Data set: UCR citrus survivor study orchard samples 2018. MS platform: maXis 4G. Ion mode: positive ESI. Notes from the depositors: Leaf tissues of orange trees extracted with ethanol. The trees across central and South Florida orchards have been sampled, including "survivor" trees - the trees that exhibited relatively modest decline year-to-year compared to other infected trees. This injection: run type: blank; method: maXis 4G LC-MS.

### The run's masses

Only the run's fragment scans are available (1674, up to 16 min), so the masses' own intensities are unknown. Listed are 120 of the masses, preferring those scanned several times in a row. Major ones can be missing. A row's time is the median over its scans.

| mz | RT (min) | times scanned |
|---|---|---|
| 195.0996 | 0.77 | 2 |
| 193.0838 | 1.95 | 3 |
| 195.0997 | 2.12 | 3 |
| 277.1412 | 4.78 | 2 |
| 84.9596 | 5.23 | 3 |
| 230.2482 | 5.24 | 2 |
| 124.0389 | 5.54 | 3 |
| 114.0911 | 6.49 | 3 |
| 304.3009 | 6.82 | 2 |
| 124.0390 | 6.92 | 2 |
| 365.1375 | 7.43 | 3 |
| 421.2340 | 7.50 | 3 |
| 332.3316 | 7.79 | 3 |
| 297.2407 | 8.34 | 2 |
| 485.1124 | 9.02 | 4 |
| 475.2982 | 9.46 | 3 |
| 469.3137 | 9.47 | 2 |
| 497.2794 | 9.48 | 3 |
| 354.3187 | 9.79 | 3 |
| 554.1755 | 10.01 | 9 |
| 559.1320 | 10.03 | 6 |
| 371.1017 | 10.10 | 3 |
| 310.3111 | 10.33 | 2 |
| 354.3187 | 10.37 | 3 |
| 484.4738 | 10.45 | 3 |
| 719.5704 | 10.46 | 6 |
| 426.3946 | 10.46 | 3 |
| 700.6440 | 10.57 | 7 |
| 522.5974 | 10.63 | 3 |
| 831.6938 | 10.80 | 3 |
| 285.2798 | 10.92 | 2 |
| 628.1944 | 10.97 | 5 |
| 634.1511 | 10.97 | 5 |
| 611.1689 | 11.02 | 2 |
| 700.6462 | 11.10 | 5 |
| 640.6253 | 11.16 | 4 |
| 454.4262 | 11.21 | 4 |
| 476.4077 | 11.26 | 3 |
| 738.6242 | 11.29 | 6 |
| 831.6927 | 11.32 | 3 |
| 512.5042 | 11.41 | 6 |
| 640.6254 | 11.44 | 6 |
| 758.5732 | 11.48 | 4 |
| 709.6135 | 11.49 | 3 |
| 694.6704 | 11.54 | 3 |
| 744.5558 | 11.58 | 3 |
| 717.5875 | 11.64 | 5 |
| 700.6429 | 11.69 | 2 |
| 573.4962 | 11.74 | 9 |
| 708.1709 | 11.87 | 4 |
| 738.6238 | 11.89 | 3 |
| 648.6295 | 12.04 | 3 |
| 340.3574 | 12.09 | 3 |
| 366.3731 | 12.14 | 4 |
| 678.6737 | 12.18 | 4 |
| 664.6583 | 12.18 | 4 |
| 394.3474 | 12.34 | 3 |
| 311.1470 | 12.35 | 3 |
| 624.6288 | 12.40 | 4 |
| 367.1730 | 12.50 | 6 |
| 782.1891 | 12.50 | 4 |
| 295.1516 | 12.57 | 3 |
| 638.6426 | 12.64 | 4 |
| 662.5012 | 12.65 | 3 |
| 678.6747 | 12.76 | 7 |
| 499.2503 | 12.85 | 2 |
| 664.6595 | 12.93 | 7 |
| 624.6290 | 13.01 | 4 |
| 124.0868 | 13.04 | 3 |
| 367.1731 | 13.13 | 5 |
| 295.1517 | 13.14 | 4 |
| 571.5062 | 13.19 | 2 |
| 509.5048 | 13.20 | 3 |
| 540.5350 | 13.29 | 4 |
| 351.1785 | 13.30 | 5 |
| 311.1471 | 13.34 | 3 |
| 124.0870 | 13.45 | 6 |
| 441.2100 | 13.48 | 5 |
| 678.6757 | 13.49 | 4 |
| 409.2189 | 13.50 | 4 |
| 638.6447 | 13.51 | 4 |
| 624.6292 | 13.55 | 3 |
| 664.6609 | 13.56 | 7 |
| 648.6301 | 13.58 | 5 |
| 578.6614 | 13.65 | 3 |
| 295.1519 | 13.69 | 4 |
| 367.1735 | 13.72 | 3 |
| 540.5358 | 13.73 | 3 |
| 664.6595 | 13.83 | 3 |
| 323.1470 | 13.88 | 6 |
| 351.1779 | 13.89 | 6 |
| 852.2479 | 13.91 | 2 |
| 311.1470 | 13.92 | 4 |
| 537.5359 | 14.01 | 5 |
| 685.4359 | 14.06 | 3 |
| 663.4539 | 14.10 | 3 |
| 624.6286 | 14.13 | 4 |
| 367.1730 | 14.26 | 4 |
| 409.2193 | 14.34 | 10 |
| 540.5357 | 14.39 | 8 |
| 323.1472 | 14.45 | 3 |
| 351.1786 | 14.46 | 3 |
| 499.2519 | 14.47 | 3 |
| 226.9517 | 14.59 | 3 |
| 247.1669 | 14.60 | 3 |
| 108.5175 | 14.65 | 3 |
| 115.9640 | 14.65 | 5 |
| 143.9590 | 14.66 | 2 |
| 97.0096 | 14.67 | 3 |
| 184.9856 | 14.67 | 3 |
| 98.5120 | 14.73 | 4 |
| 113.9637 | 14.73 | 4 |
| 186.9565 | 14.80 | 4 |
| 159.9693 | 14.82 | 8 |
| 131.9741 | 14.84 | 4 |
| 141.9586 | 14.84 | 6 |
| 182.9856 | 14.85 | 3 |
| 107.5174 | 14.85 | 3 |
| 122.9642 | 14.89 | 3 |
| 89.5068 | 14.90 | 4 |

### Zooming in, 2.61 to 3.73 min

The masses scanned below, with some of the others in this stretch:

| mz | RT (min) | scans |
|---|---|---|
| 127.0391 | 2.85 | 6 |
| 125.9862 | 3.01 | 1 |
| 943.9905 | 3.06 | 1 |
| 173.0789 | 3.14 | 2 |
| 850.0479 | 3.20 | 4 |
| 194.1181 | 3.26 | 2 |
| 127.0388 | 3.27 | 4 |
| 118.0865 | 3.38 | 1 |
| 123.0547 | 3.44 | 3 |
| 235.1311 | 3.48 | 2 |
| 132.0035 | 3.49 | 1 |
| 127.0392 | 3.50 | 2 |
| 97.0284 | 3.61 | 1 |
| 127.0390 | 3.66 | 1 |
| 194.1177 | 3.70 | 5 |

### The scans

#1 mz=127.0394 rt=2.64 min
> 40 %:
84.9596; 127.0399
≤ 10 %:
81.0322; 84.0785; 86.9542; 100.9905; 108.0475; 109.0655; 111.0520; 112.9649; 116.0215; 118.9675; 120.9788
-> Ion formula probably C6H7O3+. A better scan would help confirm this.

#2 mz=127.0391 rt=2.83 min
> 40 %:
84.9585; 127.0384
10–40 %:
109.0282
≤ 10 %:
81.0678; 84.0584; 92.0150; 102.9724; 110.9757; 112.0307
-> Ion formula probably C6H7O3+.

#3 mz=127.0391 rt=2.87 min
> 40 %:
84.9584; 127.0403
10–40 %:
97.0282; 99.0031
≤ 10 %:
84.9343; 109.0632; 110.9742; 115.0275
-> Ion formula probably C6H7O3+.

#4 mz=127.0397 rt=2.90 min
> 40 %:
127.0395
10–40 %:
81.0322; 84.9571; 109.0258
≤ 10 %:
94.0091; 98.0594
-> Ion formula probably C6H7O3+. A better scan would help confirm this.

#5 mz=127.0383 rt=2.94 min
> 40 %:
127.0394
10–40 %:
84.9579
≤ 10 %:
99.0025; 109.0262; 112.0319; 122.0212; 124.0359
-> Ion formula probably C6H7O3+. A better scan would help confirm this.

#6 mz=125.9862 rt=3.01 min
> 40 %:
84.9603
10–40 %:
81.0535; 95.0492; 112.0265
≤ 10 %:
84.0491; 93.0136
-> Likely calcium adduct ion: CaC3H4NO2+. A better scan would help confirm this.

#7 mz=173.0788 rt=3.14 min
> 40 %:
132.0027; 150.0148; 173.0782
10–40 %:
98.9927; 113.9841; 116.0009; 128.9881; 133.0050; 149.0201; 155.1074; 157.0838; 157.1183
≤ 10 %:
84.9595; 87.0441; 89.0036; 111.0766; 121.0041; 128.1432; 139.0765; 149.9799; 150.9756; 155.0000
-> No formula scored well. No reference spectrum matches.

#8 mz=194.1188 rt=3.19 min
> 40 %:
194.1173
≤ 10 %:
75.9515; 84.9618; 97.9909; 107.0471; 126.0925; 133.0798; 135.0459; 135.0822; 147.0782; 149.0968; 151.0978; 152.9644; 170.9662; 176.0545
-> Ion formula probably C11H16NO2+. A better scan would help confirm this.

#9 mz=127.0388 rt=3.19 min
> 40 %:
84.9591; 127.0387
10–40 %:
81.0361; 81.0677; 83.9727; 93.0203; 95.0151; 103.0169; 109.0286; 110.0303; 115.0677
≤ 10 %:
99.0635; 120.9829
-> Ion formula probably C6H7O3+.

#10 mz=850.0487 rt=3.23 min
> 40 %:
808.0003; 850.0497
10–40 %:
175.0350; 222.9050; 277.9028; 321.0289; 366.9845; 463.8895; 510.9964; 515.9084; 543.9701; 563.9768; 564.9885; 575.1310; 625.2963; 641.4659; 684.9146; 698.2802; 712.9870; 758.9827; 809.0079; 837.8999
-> Neutral losses: C3H6 to 808.0003, C3H9NO2 to 758.9827. No formula scored well. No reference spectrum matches.

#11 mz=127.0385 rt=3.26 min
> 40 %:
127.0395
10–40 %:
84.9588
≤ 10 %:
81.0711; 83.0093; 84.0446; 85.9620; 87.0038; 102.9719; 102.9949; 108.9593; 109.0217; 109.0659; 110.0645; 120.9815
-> Ion formula probably C6H7O3+. A better scan would help confirm this.

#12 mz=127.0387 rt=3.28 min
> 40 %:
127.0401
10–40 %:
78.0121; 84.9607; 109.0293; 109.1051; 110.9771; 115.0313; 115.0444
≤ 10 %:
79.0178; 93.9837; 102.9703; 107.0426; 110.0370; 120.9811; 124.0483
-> Ion formula probably C6H7O3+. A better scan would help confirm this.

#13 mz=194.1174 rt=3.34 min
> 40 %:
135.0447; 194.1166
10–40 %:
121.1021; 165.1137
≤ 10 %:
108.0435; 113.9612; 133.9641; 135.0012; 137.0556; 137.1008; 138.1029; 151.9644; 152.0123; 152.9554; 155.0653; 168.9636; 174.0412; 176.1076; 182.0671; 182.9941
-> Ion C11H16NO2+, likely [M+H]+ of C11H15NO2; structure open.

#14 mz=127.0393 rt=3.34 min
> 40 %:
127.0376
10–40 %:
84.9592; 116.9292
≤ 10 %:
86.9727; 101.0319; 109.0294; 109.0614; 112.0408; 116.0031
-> Ion formula probably C6H7O3+. A better scan would help confirm this.

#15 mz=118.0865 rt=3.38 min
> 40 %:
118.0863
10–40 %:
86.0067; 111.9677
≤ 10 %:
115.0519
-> Ion formula probably C5H12NO2+.

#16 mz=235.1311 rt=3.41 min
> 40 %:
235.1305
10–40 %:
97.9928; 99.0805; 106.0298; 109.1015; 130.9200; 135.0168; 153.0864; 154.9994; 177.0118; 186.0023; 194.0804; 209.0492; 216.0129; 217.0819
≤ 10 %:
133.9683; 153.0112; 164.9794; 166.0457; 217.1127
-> Small ions: 109.1015 C8H13+, 99.0805 C6H11O+. No formula scored well. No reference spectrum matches.

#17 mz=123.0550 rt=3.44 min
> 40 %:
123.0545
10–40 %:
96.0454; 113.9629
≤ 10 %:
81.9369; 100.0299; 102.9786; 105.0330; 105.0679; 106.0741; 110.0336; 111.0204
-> Ion formula probably C6H7N2O+.

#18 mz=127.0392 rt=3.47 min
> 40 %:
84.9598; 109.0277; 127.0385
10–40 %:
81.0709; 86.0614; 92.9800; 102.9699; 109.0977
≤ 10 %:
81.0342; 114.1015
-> Ion formula probably C6H7O3+. A better scan would help confirm this.

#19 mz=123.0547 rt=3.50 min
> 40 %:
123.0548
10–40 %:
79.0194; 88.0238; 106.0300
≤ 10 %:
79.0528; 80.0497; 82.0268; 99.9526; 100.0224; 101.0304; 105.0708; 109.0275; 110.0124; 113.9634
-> Ion formula probably C6H7N2O+. A better scan would help confirm this.

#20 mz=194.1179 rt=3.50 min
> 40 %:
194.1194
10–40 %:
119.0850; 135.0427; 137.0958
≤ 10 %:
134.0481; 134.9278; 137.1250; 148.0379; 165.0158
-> Neutral losses: C2H5NO2 to 119.0850. Small ions: 119.0850 C9H11+. No formula scored well. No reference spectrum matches.

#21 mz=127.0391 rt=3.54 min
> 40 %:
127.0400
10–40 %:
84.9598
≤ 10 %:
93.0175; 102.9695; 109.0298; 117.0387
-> Ion formula probably C6H7O3+. A better scan would help confirm this.

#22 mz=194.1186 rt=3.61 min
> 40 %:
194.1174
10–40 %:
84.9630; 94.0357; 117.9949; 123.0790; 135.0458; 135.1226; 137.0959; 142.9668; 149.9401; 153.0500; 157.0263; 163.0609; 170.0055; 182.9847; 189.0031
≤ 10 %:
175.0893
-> Ion formula probably C11H16NO2+. A better scan would help confirm this. Much of the strong signal is not assigned to this ion.

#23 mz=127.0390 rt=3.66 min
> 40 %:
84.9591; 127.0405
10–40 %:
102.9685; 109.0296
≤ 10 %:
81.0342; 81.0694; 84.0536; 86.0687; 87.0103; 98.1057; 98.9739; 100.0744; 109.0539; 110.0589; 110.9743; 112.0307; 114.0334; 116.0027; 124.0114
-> Neutral losses: CH2O2 to 81.0342. Small ions: 81.0342 C5H5O+. No formula scored well. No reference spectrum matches.

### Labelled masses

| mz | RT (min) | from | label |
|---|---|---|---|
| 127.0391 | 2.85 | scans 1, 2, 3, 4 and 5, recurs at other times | tentatively C6H7O3+ (perhaps background, or a peak's tail) |
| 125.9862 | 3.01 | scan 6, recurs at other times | probably a calcium adduct ion (perhaps background, or a peak's tail) |
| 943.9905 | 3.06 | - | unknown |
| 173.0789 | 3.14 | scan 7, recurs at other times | unknown (perhaps background, or a peak's tail) |
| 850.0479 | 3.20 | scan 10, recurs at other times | unknown (perhaps background, or a peak's tail) |
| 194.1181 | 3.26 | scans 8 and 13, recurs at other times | probably C11H15NO2 [M+H]+ (perhaps background, or a peak's tail) |
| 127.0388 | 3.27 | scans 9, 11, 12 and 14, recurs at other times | tentatively C6H7O3+ (perhaps background, or a peak's tail) |
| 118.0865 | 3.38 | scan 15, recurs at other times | tentatively C5H12NO2+ (perhaps background, or a peak's tail) |
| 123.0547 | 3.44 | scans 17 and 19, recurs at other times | tentatively C6H7N2O+ (perhaps background, or a peak's tail) |
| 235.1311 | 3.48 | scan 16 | unknown |
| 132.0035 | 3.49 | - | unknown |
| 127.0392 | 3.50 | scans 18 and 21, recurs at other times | tentatively C6H7O3+ (perhaps background, or a peak's tail) |
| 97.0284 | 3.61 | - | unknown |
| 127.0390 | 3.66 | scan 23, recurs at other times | unknown (perhaps background, or a peak's tail) |
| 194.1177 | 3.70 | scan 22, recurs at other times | tentatively C11H16NO2+ (the spectrum may be mixed) (perhaps background, or a peak's tail) |